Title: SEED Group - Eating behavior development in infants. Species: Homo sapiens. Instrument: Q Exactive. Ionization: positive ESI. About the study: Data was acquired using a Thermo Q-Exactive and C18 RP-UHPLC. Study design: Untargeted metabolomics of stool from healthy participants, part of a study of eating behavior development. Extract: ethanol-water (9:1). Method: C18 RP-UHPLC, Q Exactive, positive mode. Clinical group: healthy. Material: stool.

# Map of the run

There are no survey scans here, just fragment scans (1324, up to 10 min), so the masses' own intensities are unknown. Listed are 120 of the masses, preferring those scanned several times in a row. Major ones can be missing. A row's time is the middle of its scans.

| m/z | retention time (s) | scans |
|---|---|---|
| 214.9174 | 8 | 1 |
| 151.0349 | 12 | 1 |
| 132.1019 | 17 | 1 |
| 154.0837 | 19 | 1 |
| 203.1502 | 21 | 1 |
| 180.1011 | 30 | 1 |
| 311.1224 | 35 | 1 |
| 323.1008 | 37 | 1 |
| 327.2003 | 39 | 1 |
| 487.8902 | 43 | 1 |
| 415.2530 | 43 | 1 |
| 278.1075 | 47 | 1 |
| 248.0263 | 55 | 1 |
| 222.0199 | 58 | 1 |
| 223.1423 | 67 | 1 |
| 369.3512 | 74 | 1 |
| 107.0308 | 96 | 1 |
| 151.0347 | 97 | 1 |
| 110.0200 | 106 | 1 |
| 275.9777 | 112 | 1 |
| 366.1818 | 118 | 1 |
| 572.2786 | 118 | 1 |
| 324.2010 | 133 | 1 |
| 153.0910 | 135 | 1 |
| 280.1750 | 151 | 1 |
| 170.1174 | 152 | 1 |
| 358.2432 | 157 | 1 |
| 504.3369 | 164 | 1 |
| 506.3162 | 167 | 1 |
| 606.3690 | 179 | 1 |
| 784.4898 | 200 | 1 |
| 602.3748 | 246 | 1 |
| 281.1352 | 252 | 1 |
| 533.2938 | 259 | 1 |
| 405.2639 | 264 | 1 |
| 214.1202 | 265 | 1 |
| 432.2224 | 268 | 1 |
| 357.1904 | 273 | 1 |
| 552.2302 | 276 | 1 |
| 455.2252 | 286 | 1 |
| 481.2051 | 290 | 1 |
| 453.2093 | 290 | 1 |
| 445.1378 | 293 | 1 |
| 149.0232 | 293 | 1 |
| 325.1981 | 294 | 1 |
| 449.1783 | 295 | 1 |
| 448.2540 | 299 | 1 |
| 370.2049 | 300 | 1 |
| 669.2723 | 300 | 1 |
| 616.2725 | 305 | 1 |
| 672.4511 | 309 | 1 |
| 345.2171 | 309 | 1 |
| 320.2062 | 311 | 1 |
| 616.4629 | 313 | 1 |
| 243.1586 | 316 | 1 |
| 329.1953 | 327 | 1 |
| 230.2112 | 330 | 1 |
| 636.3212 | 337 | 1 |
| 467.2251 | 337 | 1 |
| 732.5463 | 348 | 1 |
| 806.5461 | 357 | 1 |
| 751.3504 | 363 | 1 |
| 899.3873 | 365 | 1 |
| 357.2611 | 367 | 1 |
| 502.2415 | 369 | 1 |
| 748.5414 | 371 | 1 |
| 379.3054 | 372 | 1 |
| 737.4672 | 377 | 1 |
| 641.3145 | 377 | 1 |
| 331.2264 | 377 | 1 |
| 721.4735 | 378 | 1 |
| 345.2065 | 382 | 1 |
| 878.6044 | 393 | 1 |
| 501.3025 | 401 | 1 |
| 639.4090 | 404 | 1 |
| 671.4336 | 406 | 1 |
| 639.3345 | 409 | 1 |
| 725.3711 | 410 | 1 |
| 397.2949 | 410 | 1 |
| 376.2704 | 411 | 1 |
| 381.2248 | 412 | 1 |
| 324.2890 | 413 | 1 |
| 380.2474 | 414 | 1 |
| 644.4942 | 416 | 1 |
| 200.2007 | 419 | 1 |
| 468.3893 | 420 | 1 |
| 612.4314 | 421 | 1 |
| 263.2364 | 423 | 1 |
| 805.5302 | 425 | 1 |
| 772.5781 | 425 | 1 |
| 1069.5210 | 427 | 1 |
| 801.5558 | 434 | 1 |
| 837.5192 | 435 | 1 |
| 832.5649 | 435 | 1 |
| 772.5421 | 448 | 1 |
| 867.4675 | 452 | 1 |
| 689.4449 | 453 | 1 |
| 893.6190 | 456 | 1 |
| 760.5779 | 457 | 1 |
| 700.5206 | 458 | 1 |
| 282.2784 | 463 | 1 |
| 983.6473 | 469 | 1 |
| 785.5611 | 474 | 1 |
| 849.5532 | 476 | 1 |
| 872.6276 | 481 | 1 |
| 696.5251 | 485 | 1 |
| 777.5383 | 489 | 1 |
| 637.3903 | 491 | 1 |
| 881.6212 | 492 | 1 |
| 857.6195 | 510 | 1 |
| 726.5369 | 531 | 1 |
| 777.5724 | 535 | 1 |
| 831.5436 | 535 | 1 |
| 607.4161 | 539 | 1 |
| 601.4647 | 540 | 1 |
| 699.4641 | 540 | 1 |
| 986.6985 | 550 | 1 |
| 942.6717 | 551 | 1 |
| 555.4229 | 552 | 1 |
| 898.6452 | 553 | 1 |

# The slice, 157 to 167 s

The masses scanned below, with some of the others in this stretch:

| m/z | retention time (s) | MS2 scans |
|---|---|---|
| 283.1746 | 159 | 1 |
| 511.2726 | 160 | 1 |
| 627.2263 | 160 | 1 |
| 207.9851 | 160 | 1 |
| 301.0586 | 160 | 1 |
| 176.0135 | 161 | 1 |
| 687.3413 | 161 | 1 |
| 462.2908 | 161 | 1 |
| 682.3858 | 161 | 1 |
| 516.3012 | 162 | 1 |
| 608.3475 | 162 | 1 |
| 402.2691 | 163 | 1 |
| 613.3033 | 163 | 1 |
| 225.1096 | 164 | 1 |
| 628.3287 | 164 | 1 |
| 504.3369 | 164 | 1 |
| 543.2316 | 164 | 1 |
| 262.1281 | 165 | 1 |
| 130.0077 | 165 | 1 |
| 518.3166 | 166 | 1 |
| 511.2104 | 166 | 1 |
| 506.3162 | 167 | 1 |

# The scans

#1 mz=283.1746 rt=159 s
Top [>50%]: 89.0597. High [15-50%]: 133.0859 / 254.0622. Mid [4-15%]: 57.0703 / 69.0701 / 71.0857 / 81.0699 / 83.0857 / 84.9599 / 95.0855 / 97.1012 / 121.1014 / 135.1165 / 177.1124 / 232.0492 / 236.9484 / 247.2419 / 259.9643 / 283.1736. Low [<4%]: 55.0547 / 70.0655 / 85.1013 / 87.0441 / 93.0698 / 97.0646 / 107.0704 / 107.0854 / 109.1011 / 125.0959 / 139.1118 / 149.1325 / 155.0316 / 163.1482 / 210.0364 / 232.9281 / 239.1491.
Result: [M+H]+ of C12H26O7, probably Hexaethylene glycol, OCCOCCOCCOCCOCCOCCO. Confidence 0.79.
Peaks:
57.0703 C4H9+
69.0701 C5H9+
71.0857 C5H11+
81.0699 C6H9+
83.0857 C6H11+
89.0597 C4H9O2+ (*CCOCCO)
95.0855 C7H11+
97.1012 C7H13+
121.1014 C9H13+
135.1165 C10H15+
177.1124 C8H17O4+ (*CCOCCOCCOCCO)
283.1736 precursor
Structure candidates for C12H26O7 [M+H]+, most likely first:
Hexaethylene glycol, OCCOCCOCCOCCOCCOCCO: 0.79
other: 0.21

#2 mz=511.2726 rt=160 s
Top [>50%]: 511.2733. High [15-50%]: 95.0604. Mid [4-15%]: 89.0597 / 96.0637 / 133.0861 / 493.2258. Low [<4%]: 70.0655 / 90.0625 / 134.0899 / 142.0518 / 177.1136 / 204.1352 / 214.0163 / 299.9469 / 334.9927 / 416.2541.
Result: Ion formula C21H44NaO12+; adduct and structure open. Another ion of the same compound would help confirm this.

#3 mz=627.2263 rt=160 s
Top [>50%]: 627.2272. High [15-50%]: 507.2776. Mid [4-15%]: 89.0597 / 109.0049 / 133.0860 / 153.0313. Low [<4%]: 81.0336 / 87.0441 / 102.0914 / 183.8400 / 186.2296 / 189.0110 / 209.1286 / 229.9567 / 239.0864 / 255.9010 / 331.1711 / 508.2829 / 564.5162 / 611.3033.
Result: Small ions: 102.0914 C5H12NO+, 89.0597 C4H9O2+, 87.0441 C4H7O2+. Formula: undetermined. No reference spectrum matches.

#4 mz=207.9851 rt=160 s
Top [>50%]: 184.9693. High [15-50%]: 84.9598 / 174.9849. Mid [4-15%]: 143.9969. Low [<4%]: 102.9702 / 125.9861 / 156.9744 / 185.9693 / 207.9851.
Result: Reads as inorganic or metal-containing ion. Confidence 0.80.

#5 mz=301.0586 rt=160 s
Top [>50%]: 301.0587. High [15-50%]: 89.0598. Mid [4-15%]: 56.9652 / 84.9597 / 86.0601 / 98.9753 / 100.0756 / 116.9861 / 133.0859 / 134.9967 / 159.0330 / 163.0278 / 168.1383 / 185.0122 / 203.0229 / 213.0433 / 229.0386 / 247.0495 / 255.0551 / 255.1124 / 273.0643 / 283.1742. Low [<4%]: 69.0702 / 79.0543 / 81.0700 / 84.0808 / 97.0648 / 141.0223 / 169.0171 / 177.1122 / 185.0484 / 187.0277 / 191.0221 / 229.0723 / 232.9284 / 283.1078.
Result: Reads as metal adduct ion. A better scan would help confirm this. Confidence 0.78.

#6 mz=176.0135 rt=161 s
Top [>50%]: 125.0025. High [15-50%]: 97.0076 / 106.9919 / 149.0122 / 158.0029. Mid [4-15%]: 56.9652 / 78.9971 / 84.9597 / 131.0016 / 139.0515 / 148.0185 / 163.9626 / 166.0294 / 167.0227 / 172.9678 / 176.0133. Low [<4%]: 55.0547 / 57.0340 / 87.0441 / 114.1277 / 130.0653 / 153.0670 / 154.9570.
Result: Reads as calcium adduct ion (CaC6H6N3O+). Confidence 0.83.

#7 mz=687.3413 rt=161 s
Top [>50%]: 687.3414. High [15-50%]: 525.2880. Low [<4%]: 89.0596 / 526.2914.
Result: C28H56NaO17+; most likely C28H56O17 as [M+Na]+. No structure assigned. Confidence 0.78.
Peaks:
525.2880 C22H46NaO12+ (C6H10O5 lost)
687.3414 precursor
Structure candidates for C28H56O17 [M+Na]+, most likely first:
OCCOCCOCCOCCOCCOCCOCCOCCOCCOCCOCCOC1OC(CO)C(O)C(O)C1O (in silico): 0.18
other: 0.82

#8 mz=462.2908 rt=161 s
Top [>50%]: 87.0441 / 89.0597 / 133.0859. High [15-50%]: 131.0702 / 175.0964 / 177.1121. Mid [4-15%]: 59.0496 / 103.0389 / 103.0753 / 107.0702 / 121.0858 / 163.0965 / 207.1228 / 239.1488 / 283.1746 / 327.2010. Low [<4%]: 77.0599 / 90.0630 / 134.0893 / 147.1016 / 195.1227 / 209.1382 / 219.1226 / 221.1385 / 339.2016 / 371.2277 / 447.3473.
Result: [M+NH4]+ of C19H40O11; a weak lead is OCCOCCOCCOCCOCCOCCOCCOCCOCCOCO or something close to it. Confidence 0.51.
Peaks:
59.0496 C3H7O+
87.0441 C4H7O2+
89.0597 C4H9O2+
103.0389 C4H7O3+
103.0753 C5H11O2+
107.0702 C4H11O3+
121.0858 C5H13O3+
131.0702 C6H11O3+
163.0965 C7H15O4+
175.0964 C8H15O4+
177.1121 C8H17O4+
207.1228 C9H19O5+
239.1488 C10H23O6+
283.1746 C12H27O7+ (C7H17NO4 lost)
327.2010 C14H31O8+ (C5H13NO3 lost)

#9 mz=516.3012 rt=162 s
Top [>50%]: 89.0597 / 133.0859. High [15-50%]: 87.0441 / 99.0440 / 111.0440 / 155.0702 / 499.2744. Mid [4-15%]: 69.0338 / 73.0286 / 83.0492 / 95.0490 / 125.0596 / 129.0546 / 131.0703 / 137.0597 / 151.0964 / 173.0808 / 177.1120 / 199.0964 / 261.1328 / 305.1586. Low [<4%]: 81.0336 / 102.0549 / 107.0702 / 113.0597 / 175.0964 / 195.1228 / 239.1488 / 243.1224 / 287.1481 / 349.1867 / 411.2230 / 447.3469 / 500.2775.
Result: Best ion formula, uncertain: C22H46NO12+. Confidence 0.69.
Peaks:
69.0338 C4H5O+
73.0286 C3H5O2+
83.0492 C5H7O+
87.0441 C4H7O2+
89.0597 C4H9O2+
95.0490 C6H7O+
99.0440 C5H7O2+
111.0440 C6H7O2+
125.0596 C7H9O2+
129.0546 C6H9O3+
131.0703 C6H11O3+
137.0597 C8H9O2+
151.0964 C6H15O4+
155.0702 C8H11O3+
173.0808 C8H13O4+
177.1120 C8H17O4+
199.0964 C10H15O4+
261.1328 C12H21O6+
499.2744 C22H43O12+ (NH3 lost)
Structure candidates for C22H42O12 [M+NH4]+, most likely first:
OCCOCCOCCOCCOC1COC2C(OCCOCCOCCOCCO)COC12: 0.28
O=C(CCCCC(=O)OCCOCCOCCOCCO)OCCOCCOCCOCCO: 0.06
OCCOCCOCCOCCOCCOC1COC2C(OCCOCCOCCO)COC12 (in silico): 0.03
other: 0.63

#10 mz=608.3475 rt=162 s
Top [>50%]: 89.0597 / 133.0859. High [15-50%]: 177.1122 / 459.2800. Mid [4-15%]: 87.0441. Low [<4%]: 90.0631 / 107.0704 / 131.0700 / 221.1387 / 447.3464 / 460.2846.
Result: C25H54NO15+; most likely C25H50O15 as [M+NH4]+. No structure assigned. Confidence 0.93.
Peaks:
87.0441 C4H7O2+
89.0597 C4H9O2+
177.1122 C8H17O4+
459.2800 C20H43O11+ (C5H11NO4 lost)
Structure candidates for C25H50O15 [M+NH4]+, most likely first:
OCCOCCOCCOCCOCCOCCOCCOCCOCCOCCOC1OCC(O)C(O)C1O (in silico): 0.13
OCCOCCOCCOCCOCCOCCOCCOCCOCCOCCOC1OC(CO)C(O)C1O (in silico): 0.06
O=C(O)OCCOCCOCCOCCOCCOCCOCCOCCOCCOCCOCCOCCO: 0.04
other: 0.77

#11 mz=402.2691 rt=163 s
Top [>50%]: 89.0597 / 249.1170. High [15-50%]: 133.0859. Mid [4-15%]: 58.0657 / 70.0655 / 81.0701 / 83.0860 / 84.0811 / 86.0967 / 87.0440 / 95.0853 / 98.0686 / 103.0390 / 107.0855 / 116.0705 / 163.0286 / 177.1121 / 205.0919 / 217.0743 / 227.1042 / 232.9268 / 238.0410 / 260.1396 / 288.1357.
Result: Ion formula C17H40NO9+; adduct and structure open. A better scan would help confirm this. Confidence 0.98.
Peaks:
81.0701 C6H9+
83.0860 C6H11+
87.0440 C4H7O2+
89.0597 C4H9O2+
95.0853 C7H11+
103.0390 C4H7O3+
107.0855 C8H11+
177.1121 C8H17O4+

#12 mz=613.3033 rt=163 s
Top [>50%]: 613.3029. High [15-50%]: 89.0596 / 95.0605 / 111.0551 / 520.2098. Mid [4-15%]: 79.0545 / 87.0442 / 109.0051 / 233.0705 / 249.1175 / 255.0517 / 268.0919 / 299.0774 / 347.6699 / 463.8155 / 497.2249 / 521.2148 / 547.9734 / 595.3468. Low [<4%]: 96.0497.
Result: Elutes with scan 10, and together they fit one molecule, C25H50O15, as [M+NH4]+ there and [M+Na]+ here. Without that clue: Best ion formula, uncertain: C35H41N4O6+. A better scan would help confirm this. Confidence 0.68.
Peaks:
79.0545 C6H7+
87.0442 C4H7O2+
95.0605 C5H7N2+
111.0551 C5H7N2O+
233.0705 C15H9N2O+
255.0517 C12H7N4O3+
268.0919 C11H14N3O5+
299.0774 C14H11N4O4+
497.2249 C34H29N2O2+
520.2098 C33H30NO5+
613.3029 precursor

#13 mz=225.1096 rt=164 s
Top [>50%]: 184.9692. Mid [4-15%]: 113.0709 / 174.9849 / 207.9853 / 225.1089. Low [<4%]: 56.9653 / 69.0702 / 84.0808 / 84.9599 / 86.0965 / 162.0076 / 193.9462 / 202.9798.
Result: Best ion formula, uncertain: C10H18NaO4+. This spectrum alone may not be enough to confirm it. Some main peaks are unassigned, so the spectrum may be mixed.

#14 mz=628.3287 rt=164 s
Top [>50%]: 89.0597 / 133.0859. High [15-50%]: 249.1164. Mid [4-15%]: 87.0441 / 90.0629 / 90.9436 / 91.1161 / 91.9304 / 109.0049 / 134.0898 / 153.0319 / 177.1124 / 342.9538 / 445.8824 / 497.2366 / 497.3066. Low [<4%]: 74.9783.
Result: Best ion formula, uncertain: C27H46N7O10+. This spectrum alone may not be enough to confirm it. Confidence 0.53.
Peaks:
87.0441 C4H7O2+
89.0597 C4H9O2+
177.1124 C8H17O4+

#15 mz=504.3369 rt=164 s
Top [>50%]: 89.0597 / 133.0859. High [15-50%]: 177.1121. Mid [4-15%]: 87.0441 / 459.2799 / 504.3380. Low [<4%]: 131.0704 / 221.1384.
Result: [M+NH4]+ of C22H46O11; best candidate, uncertain: CCOCCOCCOCCOCCOCCOCCOCCOCCOCCOCCO. Confidence 0.64.
Peaks:
87.0441 C4H7O2+
89.0597 C4H9O2+
177.1121 C8H17O4+
459.2799 C20H43O11+ (C2H7N lost)
504.3380 precursor
Structure candidates for C22H46O11 [M+NH4]+, most likely first:
CCOCCOCCOCCOCCOCCOCCOCCOCCOCCOCCO: 0.64
OCCOCCOCCOCCOCCCCOCCOCCOCCOCCOCCO: 0.03
other: 0.33

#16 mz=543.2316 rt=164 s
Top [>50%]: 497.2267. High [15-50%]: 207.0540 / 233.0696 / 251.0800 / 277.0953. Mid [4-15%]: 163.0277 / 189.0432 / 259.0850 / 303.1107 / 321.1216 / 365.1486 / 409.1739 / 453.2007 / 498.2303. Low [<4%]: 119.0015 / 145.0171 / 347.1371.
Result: Best ion formula, uncertain: C26H36N2NaO9+. Another ion of the same compound would help confirm this. Confidence 0.68.
Peaks:
189.0432 C11H6N2Na+
207.0540 C11H8N2NaO+
233.0696 C13H10N2NaO+
251.0800 C13H12N2NaO2+
259.0850 C15H12N2NaO+
277.0953 C15H14N2NaO2+
303.1107 C17H16N2NaO2+
321.1216 C17H18N2NaO3+
365.1486 C19H22N2NaO4+ (C7H14O5 lost)
497.2267 C25H34N2NaO7+ (CH2O2 lost)

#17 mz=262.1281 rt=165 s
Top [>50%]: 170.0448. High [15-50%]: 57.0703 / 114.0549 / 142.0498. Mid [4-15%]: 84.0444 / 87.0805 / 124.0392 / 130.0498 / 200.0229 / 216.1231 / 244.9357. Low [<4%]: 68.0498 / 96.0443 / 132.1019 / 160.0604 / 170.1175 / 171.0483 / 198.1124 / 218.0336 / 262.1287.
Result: C11H20NO6+; most likely C11H19NO6 as [M+H]+. No structure assigned. Some main peaks are unassigned, so the spectrum may be mixed.

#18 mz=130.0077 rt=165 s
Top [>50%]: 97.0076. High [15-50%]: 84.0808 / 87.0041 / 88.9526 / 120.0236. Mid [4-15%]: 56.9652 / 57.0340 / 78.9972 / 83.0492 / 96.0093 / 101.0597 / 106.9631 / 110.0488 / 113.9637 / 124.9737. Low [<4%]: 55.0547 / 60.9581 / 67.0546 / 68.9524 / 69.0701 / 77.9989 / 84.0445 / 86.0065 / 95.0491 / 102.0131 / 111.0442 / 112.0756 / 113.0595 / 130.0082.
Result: Small ions: 57.0340 C3H5O+. Formula: undetermined. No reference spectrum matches.

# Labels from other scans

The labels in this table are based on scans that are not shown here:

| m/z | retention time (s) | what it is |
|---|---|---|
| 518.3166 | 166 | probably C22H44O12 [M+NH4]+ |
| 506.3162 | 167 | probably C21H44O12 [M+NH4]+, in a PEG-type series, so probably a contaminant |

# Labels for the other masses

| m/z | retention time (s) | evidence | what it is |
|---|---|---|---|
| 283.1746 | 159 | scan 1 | likely Hexaethylene glycol, C12H26O7 [M+H]+, usually a lab contaminant |
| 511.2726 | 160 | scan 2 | probably C21H44NaO12+ |
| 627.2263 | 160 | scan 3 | no label |
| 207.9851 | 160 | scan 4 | probably an inorganic or metal-containing ion |
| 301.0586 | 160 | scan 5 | probably a metal adduct ion |
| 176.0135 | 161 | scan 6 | probably a calcium adduct ion |
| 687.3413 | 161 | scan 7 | probably C28H56O17 [M+Na]+ |
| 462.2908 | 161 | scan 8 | tentatively OCCOCCOCCOCCOCCOCCOCCOCCOCCOCO or an isomer, C19H40O11 [M+NH4]+, usually a lab contaminant |
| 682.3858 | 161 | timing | probably [M+NH4]+ of the molecule that gives 687.3413 (C28H56O17) |
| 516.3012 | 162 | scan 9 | tentatively C22H46NO12+, in a PEG-type series, so probably a contaminant |
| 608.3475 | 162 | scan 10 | probably C25H50O15 [M+NH4]+ |
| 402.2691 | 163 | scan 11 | probably C17H40NO9+ |
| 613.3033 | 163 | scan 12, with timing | tentatively C35H41N4O6+, though it may just be [M+Na]+ of the molecule that gives 608.3475 (C25H50O15) |
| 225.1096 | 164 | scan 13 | tentatively C10H18NaO4+ (the spectrum may be mixed) |
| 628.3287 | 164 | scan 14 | tentatively C27H46N7O10+ |
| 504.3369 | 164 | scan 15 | tentatively CCOCCOCCOCCOCCOCCOCCOCCOCCOCCOCCO, C22H46O11 [M+NH4]+, usually a lab contaminant |
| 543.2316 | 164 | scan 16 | tentatively C26H36N2NaO9+ |
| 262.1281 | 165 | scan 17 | probably C11H19NO6 [M+H]+ (the spectrum may be mixed) |
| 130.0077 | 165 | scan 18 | no label |
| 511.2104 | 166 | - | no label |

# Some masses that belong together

- At 161 s, 2 masses probably come from one molecule, C28H56O17: 687.3413 [M+Na]+ and 682.3858 [M+NH4]+.